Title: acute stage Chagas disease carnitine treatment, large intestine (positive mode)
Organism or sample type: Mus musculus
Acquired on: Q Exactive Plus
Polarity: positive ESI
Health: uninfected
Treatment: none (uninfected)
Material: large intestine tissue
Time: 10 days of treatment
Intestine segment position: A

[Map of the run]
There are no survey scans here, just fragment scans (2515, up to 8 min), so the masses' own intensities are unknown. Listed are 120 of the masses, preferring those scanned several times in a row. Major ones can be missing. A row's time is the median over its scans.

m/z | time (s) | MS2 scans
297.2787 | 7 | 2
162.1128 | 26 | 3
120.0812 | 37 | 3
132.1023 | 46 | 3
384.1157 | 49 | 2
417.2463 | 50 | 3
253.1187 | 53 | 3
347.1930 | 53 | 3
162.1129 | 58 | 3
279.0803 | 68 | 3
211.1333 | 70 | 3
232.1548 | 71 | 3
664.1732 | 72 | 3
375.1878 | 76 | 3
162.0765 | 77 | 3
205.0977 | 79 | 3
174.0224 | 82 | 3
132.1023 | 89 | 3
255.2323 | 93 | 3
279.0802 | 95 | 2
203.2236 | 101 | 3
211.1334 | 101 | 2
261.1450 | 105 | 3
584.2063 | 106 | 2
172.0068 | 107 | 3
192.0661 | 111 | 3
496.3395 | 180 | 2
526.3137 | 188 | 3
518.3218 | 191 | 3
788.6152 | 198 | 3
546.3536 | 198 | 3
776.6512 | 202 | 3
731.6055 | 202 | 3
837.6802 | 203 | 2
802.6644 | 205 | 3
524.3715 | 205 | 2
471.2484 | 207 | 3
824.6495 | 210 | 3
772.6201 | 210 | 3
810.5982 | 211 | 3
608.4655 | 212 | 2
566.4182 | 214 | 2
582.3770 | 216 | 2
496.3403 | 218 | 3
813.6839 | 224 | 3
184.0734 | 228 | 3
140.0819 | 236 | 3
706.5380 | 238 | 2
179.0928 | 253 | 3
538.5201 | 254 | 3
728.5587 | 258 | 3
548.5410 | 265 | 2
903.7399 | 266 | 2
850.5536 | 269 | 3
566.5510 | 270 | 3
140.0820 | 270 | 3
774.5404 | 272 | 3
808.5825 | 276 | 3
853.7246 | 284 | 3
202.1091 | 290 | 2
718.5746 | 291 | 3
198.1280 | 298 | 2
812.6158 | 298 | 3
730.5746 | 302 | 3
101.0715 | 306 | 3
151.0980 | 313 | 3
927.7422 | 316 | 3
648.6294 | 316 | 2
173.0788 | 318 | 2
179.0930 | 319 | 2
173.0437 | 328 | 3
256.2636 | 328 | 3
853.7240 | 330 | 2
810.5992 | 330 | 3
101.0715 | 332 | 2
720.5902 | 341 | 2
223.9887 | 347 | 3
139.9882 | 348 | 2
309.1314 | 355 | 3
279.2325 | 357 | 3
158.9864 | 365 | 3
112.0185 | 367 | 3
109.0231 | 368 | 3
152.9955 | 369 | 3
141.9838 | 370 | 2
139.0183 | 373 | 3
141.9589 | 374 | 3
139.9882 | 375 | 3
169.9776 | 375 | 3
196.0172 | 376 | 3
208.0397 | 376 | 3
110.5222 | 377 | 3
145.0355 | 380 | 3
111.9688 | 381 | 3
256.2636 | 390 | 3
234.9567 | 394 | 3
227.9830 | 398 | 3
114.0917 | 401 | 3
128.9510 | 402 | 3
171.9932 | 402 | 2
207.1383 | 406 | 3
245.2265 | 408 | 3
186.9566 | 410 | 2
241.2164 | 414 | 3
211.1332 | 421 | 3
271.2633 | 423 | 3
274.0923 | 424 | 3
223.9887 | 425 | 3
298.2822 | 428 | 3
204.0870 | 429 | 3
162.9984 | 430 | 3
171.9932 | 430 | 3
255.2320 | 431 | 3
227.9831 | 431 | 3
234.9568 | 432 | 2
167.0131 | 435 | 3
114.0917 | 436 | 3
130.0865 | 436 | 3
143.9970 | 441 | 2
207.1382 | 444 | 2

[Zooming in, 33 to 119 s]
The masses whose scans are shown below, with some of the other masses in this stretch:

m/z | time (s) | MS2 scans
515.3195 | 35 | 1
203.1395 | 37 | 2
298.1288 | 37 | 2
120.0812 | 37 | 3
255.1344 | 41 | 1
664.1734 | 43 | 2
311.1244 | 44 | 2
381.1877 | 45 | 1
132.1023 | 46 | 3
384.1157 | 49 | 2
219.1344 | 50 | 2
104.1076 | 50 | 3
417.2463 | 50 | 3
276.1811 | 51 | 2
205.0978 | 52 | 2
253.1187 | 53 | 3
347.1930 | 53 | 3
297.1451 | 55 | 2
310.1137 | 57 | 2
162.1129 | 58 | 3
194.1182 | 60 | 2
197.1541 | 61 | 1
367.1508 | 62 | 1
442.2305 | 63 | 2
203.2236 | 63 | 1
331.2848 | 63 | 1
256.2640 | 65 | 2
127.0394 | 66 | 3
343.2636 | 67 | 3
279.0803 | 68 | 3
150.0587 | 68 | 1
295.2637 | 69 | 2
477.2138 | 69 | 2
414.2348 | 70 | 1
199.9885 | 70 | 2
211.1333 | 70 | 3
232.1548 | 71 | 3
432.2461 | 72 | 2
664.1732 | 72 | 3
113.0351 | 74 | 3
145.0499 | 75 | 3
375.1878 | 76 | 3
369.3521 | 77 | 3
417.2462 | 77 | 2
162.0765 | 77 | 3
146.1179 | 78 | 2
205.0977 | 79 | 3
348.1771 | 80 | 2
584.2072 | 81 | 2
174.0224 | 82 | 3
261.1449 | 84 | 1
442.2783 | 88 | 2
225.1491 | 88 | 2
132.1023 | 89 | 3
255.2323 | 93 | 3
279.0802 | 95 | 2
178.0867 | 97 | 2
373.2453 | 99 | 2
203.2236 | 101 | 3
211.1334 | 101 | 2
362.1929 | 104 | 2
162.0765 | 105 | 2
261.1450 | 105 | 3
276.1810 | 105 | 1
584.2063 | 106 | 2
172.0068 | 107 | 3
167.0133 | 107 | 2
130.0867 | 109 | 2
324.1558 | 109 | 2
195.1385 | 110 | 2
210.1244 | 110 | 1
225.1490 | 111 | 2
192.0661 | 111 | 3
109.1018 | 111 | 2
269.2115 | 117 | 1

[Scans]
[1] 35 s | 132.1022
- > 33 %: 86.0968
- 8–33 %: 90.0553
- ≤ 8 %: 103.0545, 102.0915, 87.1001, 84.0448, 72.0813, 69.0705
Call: The ion is C6H14NO2+. Confidence 1.00. Likely class: Carboxylic acids and derivatives.
Assigned peaks:
- 69.0705 C5H9+ loss of CH5NO2
- 72.0813 C4H10N+ loss of C2H4O2
- 86.0968 C5H12N+ loss of CH2O2
- 90.0553 C3H8NO2+ loss of C3H6

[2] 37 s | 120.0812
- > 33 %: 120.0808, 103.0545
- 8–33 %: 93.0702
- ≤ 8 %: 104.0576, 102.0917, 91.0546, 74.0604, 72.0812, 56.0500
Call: The ion is C8H10N+. Confidence 1.00.
Assigned peaks:
- 91.0546 C7H7+ loss of CH3N
- 93.0702 C7H9+ loss of HCN
- 103.0545 C8H7+ loss of NH3
- 120.0808 C8H10N+ (precursor)

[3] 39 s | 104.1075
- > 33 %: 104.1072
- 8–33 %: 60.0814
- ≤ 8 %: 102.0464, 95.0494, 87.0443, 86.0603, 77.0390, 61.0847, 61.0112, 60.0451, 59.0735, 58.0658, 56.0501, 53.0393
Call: The ion is C5H14NO+. Possibly formed in the source. Confidence 0.99.
Assigned peaks:
- 53.0393 C4H5+
- 58.0658 C3H8N+ loss of C2H6O
- 60.0451 C2H6NO+ loss of C3H8
- 60.0814 C3H10N+ loss of C2H4O
- 104.1072 C5H14NO+ (precursor)

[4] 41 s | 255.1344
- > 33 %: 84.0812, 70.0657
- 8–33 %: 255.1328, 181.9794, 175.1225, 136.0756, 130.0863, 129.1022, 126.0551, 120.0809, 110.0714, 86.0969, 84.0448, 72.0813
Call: The ion is C12H19N2O4+. This ion alone may not settle the call. Confidence 0.96.
Assigned peaks:
- 70.0657 C4H8N+ loss of C8H11NO4
- 72.0813 C4H10N+ loss of C8H9NO4
- 84.0448 C4H6NO+ loss of C8H13NO3
- 84.0812 C5H10N+ loss of C7H9NO4
- 86.0969 C5H12N+ loss of C7H7NO4
- 120.0809 C8H10N+ loss of C4H9NO4
- 126.0551 C6H8NO2+ loss of C6H11NO2
- 129.1022 C6H13N2O+ loss of C6H6O3
- 130.0863 C6H12NO2+ loss of C6H7NO2
- 136.0756 C8H10NO+ loss of C4H9NO3
- 175.1225 C11H15N2+ loss of CH4O4
- 255.1328 C12H19N2O4+ (precursor)

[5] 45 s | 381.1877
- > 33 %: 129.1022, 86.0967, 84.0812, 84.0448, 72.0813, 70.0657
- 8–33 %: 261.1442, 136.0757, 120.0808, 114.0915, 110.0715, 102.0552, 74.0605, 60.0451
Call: Low-mass fragments fit 120.0808 C8H10N+, 102.0552 C4H8NO2+, 86.0967 C5H12N+, 84.0812 C5H10N+, 84.0448 C4H6NO+, 74.0605 C3H8NO+, 72.0813 C4H10N+, 70.0657 C4H8N+, 60.0451 C2H6NO+.

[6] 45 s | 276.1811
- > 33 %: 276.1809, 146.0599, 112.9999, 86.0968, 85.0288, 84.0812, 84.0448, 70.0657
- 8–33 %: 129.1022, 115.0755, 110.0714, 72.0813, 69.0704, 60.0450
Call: Lipid: CAR 6:0;O (C13H25NO5, [M+H]+).
Assigned peaks:
- 60.0450 C2H6NO+
- 69.0704 C5H9+
- 70.0657 C4H8N+
- 72.0813 C4H10N+
- 84.0448 C4H6NO+ loss of C9H20O4
- 84.0812 C5H10N+ loss of C8H16O5
- 85.0288 C4H5O2+ loss of C9H21NO3
- 86.0968 C5H12N+ loss of C8H14O5
- 115.0755 C6H11O2+ loss of C7H15NO3
- 146.0599 C9H8NO+
- 276.1809 C13H26NO5+ (precursor)

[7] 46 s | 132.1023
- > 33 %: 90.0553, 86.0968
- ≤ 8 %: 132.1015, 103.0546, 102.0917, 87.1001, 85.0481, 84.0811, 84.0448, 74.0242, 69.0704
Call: The ion is C6H14NO2+. Confidence 1.00. Likely class: Carboxylic acids and derivatives. Possibly formed in the source.
Assigned peaks:
- 69.0704 C5H9+ loss of CH5NO2
- 84.0448 C4H6NO+
- 84.0811 C5H10N+ loss of CH4O2
- 86.0968 C5H12N+ loss of CH2O2
- 90.0553 C3H8NO2+ loss of C3H6
- 102.0917 C5H12NO+ loss of CH2O
- 132.1015 C6H14NO2+ (precursor)

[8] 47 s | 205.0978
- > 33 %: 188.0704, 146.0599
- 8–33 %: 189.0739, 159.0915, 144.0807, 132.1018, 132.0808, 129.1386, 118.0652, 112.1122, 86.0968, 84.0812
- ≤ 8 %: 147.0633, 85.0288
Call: Tentative: Tryptophan (C11H12N2O2, [M+H]+), NC(Cc1c[nH]c2ccccc12)C(=O)O, or a close isomer. Alternative with the same formula: O=C(O)CNCc1c[nH]c2ccccc12.
Assigned peaks:
- 118.0652 C8H8N+ loss of C3H5NO2
- 132.0808 C9H10N+ loss of C2H3NO2
- 144.0807 C10H10N+ loss of CH3NO2
- 146.0599 C9H8NO+ loss of C2H5NO
- 159.0915 C10H11N2+ loss of CH2O2
- 188.0704 C11H10NO2+ loss of NH3

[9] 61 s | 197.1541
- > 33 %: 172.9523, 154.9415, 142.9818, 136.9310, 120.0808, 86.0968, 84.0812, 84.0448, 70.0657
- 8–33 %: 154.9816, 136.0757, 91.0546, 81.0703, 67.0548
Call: Low-mass fragments fit 81.0703 C6H9+, 67.0548 C5H7+.

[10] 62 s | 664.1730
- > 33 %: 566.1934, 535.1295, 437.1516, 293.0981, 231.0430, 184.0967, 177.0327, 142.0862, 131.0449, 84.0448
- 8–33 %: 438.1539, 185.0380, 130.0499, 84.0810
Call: Precursor loses C5H7NO3 to 535.1295. Low-mass fragments fit 130.0499 C5H8NO3+, 84.0810 C5H10N+, 84.0448 C4H6NO+.

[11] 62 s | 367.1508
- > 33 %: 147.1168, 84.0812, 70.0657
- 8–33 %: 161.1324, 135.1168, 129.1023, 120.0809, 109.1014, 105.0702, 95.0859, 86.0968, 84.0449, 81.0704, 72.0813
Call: Low-mass fragments fit 161.1324 C12H17+, 147.1168 C11H15+, 135.1168 C10H15+, 120.0809 C8H10N+, 109.1014 C8H13+, 105.0702 C8H9+, 95.0859 C7H11+, 86.0968 C5H12N+, 84.0812 C5H10N+, 84.0449 C4H6NO+, 81.0704 C6H9+, 72.0813 C4H10N+, 70.0657 C4H8N+. Candidate ion formulas, none certain: C17H23N2O7+ 0.22. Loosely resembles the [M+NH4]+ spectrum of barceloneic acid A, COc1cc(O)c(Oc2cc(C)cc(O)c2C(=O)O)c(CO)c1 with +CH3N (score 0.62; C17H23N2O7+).

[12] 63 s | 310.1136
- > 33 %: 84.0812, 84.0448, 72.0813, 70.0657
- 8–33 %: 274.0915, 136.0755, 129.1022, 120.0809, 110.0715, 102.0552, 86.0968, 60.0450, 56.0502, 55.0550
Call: Tentatively N-acetylneuraminate, CC(=O)NC1C(O)CC(O)(C(=O)O)OC1C(O)C(O)CO (C11H19NO9, [M+H]+). Confidence 0.66.
Possible structures for C11H19NO9 [M+H]+ (probability):
- N-acetylneuraminate, CC(=O)NC1C(O)CC(O)(C(=O)O)OC1C(O)C(O)CO: 66%
- Aceneuramic acid, CC(=O)NC(C(O)CC(=O)C(=O)O)C(O)C(O)C(O)CO: 9%
- not listed: 25%
Assigned peaks:
- 55.0550 C4H7+
- 56.0502 C3H6N+
- 60.0450 C2H6NO+
- 70.0657 C4H8N+
- 72.0813 C4H10N+
- 84.0448 C4H6NO+
- 84.0812 C5H10N+
- 86.0968 C5H12N+
- 102.0552 C4H8NO2+
- 120.0809 C8H10N+
- 136.0755 C8H10NO+
- 274.0915 C11H16NO7+ loss of 2 H2O

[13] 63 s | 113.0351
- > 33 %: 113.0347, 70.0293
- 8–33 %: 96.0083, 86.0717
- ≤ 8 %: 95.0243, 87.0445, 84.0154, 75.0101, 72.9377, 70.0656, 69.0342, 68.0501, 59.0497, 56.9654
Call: Likely Uracil, O=c1cc[nH]c(=O)[nH]1 (C4H4N2O2, [M+H]+). Confidence 0.75.
Possible structures for C4H4N2O2 [M+H]+ (probability):
- Uracil, O=c1cc[nH]c(=O)[nH]1: 75%
- not listed: 25%
Assigned peaks:
- 70.0293 C3H4NO+ loss of HNCO
- 95.0243 C4H3N2O+ loss of H2O
- 96.0083 C4H2NO2+ loss of NH3
- 113.0347 C4H5N2O2+ (precursor)

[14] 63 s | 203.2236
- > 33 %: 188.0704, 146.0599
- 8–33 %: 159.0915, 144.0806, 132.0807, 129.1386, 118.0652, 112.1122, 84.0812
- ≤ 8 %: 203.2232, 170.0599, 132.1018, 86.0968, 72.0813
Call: The ion is C10H27N4+. Some main peaks are unassigned, so the spectrum may be mixed.

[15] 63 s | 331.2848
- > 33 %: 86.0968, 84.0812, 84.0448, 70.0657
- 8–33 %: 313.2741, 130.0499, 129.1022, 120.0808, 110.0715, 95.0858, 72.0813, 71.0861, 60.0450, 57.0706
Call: Precursor loses H2O to 313.2741. Low-mass fragments fit 130.0499 C5H8NO3+, 120.0808 C8H10N+, 95.0858 C7H11+, 86.0968 C5H12N+, 84.0812 C5H10N+, 84.0448 C4H6NO+, 72.0813 C4H10N+, 71.0861 C5H11+, 70.0657 C4H8N+, 60.0450 C2H6NO+, 57.0706 C4H9+.

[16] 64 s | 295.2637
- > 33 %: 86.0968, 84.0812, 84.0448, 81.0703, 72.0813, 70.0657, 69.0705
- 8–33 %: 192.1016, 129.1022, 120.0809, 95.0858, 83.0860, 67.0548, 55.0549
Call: Low-mass fragments fit 95.0858 C7H11+, 86.0968 C5H12N+, 84.0812 C5H10N+, 84.0448 C4H6NO+, 83.0860 C6H11+, 81.0703 C6H9+, 72.0813 C4H10N+, 70.0657 C4H8N+, 69.0705 C5H9+, 67.0548 C5H7+, 55.0549 C4H7+.

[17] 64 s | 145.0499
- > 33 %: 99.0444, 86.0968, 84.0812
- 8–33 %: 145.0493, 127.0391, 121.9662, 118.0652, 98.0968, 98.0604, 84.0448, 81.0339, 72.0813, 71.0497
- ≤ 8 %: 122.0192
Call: Precursor loses H2O to 127.0391, CH2O2 to 99.0444, C2H2O3 to 71.0497. Low-mass fragments fit 84.0448 C4H6NO+, 81.0339 C5H5O+, 71.0497 C4H7O+.

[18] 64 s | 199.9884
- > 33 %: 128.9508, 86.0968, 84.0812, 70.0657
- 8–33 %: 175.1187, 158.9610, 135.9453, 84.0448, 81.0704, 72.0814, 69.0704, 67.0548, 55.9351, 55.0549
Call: Likely inorganic or metal-containing ion. This scan alone may not settle the call. Confidence 0.78.

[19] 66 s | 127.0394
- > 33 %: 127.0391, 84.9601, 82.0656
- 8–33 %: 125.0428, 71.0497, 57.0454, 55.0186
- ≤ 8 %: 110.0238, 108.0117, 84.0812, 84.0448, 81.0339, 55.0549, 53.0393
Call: Precursor loses CH2O2 to 81.0339, C2H2O3 to 53.0393. Low-mass fragments fit 81.0339 C5H5O+, 71.0497 C4H7O+, 57.0454 C2H5N2+, 55.0549 C4H7+, 55.0186 C3H3O+, 53.0393 C4H5+.

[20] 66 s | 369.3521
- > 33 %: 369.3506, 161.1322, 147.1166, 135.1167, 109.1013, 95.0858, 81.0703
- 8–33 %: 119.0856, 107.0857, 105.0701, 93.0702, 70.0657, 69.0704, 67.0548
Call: Low-mass fragments fit 161.1322 C12H17+, 147.1166 C11H15+, 135.1167 C10H15+, 119.0856 C9H11+, 109.1013 C8H13+, 107.0857 C8H11+, 105.0701 C8H9+, 95.0858 C7H11+, 93.0702 C7H9+, 81.0703 C6H9+, 70.0657 C4H8N+, 69.0704 C5H9+, 67.0548 C5H7+.

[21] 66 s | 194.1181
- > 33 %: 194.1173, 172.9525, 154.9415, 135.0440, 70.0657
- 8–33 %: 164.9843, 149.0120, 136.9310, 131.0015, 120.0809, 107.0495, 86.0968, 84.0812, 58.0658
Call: Likely formula C11H15NO2 ([M+H]+, ion C11H16NO2+). Confidence 0.77.
Possible structures for C11H15NO2 [M+H]+ (probability):
- 1,3-Benzodioxolylbutanamine, CCC(N)Cc1ccc2c(c1)OCO2: 15%
- 2-(2,3-dihydro-1,4-benzodioxin-3-yl)propan-1-amine, CC(CN)C1COc2ccccc2O1: 7%
- 2-(2-aminopropyl)-2,3-dihydro-1-benzofuran-5-ol, CC(N)CC1Cc2cc(O)ccc2O1: 5%
- not listed: 73%
Assigned peaks:
- 58.0658 C3H8N+ loss of C8H8O2
- 70.0657 C4H8N+ loss of C7H8O2
- 84.0812 C5H10N+ loss of C6H6O2
- 86.0968 C5H12N+ loss of C6H4O2
- 107.0495 C7H7O+ loss of C4H9NO
- 120.0809 C8H10N+ loss of C3H6O2
- 135.0440 C8H7O2+ loss of C3H9N
- 194.1173 C11H16NO2+ (precursor)

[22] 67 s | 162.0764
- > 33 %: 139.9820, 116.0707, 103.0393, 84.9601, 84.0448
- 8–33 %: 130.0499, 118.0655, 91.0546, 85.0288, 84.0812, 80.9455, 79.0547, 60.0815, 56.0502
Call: Tentatively Glutamic acid gamma methyl ester, COC(=O)CCC(N)C(=O)O (C6H11NO4, [M+H]+). Confidence 0.59.
Possible structures for C6H11NO4 [M+H]+ (probability):
- Glutamic acid gamma methyl ester, COC(=O)CCC(N)C(=O)O: 59%
- methyl glutamate, COC(=O)C(N)CCC(=O)O: 5%
- not listed: 36%
Assigned peaks:
- 56.0502 C3H6N+ loss of C3H6O4
- 60.0815 C3H10N+ loss of C3H2O4
- 84.0448 C4H6NO+ loss of C2H6O3
- 84.0812 C5H10N+ loss of CH2O4
- 85.0288 C4H5O2+ loss of C2H7NO2
- 103.0393 C4H7O3+ loss of C2H5NO
- 116.0707 C5H10NO2+ loss of CH2O2
- 130.0499 C5H8NO3+ loss of CH4O

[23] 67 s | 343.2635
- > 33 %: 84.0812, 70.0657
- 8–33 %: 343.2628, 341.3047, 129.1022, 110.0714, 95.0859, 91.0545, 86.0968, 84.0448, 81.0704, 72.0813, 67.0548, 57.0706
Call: Low-mass fragments fit 95.0859 C7H11+, 91.0545 C7H7+, 86.0968 C5H12N+, 84.0812 C5H10N+, 84.0448 C4H6NO+, 81.0704 C6H9+, 72.0813 C4H10N+, 70.0657 C4H8N+, 67.0548 C5H7+, 57.0706 C4H9+.

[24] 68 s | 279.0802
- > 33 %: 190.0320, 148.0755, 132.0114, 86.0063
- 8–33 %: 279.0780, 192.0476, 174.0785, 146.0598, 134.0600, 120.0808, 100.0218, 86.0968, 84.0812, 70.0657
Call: Likely O=C(O)C1CSC(Cc2c[nH]c3ccc(O)cc23)N1 (C13H14N2O3S, [M+H]+). Confidence 0.70. Likely class: Carboxylic acids and derivatives.
Possible structures for C13H14N2O3S [M+H]+ (probability):
- O=C(O)C1CSC(Cc2c[nH]c3ccc(O)cc23)N1: 70%
- not listed: 30%
Assigned peaks:
- 70.0657 C4H8N+
- 84.0812 C5H10N+ loss of C8H5NO3S
- 86.0063 C3H4NS+ loss of C10H11NO3
- 100.0218 C4H6NS+ loss of C9H9NO3
- 120.0808 C8H10N+ loss of C5H5NO3S
- 132.0114 C4H6NO2S+ loss of C9H9NO
- 134.0600 C8H8NO+ loss of C5H7NO2S
- 146.0598 C9H8NO+ loss of C4H7NO2S
- 148.0755 C9H10NO+ loss of C4H5NO2S
- 174.0785 C10H10N2O+•
- 190.0320 C10H8NOS+ loss of C3H7NO2
- 192.0476 C10H10NOS+ loss of C3H5NO2
- 279.0780 C13H15N2O3S+ (precursor)

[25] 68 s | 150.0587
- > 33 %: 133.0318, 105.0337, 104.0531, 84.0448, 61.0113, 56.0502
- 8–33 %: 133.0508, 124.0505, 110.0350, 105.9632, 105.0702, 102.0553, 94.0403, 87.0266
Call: Likely Methionine, CSCCC(N)C(=O)O or a close isomer (C5H11NO2S, [M+H]+). Confidence 0.72.
Possible structures for C5H11NO2S [M+H]+ (probability):
- Methionine, CSCCC(N)C(=O)O: 46%
- not listed: 54%
Assigned peaks:
- 56.0502 C3H6N+ loss of C2H6O2S
- 61.0113 C2H5S+ loss of C3H7NO2
- 84.0448 C4H6NO+
- 87.0266 C4H7S+ loss of CH5NO2
- 102.0553 C4H8NO2+ loss of CH4S
- 104.0531 C4H10NS+ loss of CH2O2
- 133.0318 C5H9O2S+ loss of NH3

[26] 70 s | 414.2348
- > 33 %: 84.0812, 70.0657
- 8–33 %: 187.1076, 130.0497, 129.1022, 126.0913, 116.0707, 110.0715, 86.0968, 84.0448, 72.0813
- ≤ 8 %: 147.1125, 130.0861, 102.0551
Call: Likely formula C18H31N5O6 ([M+H]+, ion C18H32N5O6+). This scan alone may not settle the call. Confidence 0.86.
Assigned peaks:
- 70.0657 C4H8N+
- 72.0813 C4H10N+
- 84.0448 C4H6NO+
- 84.0812 C5H10N+
- 86.0968 C5H12N+
- 102.0551 C4H8NO2+
- 110.0715 C5H8N3+
- 116.0707 C5H10NO2+
- 126.0913 C7H12NO+
- 129.1022 C6H13N2O+
- 130.0497 C5H8NO3+
- 130.0861 C6H12NO2+
- 147.1125 C6H15N2O2+
- 187.1076 C8H15N2O3+

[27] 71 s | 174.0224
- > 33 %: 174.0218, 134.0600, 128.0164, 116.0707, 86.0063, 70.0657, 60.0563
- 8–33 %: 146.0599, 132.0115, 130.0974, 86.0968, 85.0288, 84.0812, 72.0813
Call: Best ion formula, uncertain: C6H8NO3S+. This spectrum alone may not be enough to confirm it. Confidence 0.68.
Possible structures for C6H7NO3S [M+H]+ (probability):
- 7-oxo-4-thia-1-azabicyclo[3.2.0]heptane-2-carboxylic acid, O=C(O)C1CSC2CC(=O)N21: 11%
- CC(=O)C1=NC(C(=O)O)CS1 (in silico): 10%
- 7-oxo-4-thia-1-azabicyclo[3.2.0]heptane-3-carboxylic acid, O=C(O)C1CN2C(=O)CC2S1: 3%
- not listed: 76%
Assigned peaks:
- 70.0657 C4H8N+ loss of C2O3S
- 85.0288 C4H5O2+ loss of C2H3NOS
- 86.0063 C3H4NS+ loss of C3H4O3
- 128.0164 C5H6NOS+ loss of CH2O2
- 132.0115 C4H6NO2S+ loss of C2H2O
- 174.0218 C6H8NO3S+ (precursor)

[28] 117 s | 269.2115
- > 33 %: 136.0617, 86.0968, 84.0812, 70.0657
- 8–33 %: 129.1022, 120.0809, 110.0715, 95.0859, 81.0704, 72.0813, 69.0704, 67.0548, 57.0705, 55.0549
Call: Low-mass fragments fit 95.0859 C7H11+, 81.0704 C6H9+, 69.0704 C5H9+, 67.0548 C5H7+, 57.0705 C4H9+, 55.0549 C4H7+.

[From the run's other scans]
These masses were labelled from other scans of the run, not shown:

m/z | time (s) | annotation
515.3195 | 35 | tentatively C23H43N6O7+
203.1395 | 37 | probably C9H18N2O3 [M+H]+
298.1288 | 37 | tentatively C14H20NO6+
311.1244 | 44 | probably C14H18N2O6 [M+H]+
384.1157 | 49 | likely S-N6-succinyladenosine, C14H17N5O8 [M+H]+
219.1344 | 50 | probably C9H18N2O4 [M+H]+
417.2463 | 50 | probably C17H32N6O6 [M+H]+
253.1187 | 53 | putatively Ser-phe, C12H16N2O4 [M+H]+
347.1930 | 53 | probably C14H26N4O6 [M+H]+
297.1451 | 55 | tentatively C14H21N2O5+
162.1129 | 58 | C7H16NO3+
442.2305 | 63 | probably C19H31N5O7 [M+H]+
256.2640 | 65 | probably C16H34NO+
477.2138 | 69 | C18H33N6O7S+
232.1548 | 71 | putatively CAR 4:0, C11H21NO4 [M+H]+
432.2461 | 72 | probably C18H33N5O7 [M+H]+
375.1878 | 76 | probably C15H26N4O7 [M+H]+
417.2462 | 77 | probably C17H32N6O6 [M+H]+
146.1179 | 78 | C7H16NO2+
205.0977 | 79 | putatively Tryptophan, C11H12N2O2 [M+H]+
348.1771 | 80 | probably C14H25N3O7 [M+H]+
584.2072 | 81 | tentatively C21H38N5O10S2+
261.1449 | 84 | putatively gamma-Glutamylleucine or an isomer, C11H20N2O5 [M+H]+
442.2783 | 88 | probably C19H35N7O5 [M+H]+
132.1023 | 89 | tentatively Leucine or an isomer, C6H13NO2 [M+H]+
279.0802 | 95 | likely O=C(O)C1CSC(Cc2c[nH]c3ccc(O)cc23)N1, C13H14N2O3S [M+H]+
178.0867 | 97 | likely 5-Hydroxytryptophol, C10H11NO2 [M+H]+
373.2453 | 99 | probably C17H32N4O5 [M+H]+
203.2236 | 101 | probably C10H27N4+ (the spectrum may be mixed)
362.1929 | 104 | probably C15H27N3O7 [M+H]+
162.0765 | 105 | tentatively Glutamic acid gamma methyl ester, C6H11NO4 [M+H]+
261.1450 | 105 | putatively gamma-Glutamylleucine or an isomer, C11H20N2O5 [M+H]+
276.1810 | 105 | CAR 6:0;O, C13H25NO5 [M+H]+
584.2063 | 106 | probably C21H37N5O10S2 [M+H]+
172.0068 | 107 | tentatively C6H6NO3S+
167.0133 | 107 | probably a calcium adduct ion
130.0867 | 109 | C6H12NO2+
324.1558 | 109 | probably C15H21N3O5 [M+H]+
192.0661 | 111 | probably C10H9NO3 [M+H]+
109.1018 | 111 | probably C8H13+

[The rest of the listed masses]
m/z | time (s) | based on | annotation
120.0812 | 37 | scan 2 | C8H10N+
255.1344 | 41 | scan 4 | probably C12H19N2O4+
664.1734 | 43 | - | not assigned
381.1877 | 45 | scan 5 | not assigned
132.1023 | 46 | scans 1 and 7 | C6H14NO2+
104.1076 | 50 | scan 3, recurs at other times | C5H14NO+ (perhaps background, or a peak's tail)
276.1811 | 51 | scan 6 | CAR 6:0;O, C13H25NO5 [M+H]+
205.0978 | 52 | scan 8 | tentatively Tryptophan or an isomer, C11H12N2O2 [M+H]+
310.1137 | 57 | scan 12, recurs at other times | tentatively N-acetylneuraminate, C11H19NO9 [M+H]+ (perhaps background, or a peak's tail)
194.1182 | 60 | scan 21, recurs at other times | probably C11H15NO2 [M+H]+ (perhaps background, or a peak's tail)
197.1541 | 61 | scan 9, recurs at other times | not assigned (perhaps background, or a peak's tail)
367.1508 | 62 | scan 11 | not assigned
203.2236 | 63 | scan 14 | probably C10H27N4+ (the spectrum may be mixed)
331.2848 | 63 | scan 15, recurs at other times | not assigned (perhaps background, or a peak's tail)
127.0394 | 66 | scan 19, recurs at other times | not assigned (perhaps background, or a peak's tail)
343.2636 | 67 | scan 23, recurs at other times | not assigned (perhaps background, or a peak's tail)
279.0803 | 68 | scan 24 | likely O=C(O)C1CSC(Cc2c[nH]c3ccc(O)cc23)N1, C13H14N2O3S [M+H]+
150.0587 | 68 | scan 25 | likely Methionine or an isomer, C5H11NO2S [M+H]+
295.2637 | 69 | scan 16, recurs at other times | not assigned (perhaps background, or a peak's tail)
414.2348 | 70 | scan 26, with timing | probably [M+H-H2O]+ of the molecule that gives 432.2461 (C18H33N5O7)
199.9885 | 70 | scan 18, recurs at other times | probably an inorganic or metal-containing ion (perhaps background, or a peak's tail)
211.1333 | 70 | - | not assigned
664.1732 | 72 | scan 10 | not assigned
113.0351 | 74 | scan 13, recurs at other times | likely Uracil, C4H4N2O2 [M+H]+ (perhaps background, or a peak's tail)
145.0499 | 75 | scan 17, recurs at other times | not assigned (perhaps background, or a peak's tail)
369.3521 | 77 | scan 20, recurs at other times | not assigned (perhaps background, or a peak's tail)
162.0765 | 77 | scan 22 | tentatively Glutamic acid gamma methyl ester, C6H11NO4 [M+H]+
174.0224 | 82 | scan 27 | tentatively C6H8NO3S+
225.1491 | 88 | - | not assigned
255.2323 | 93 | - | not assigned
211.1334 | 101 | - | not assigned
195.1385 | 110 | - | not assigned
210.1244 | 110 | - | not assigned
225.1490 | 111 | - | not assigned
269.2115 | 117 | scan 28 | not assigned

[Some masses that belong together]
- At 72 s, 2 masses probably come from one molecule, C18H33N5O7: 432.2461 [M+H]+ and 414.2348 [M+H-H2O]+.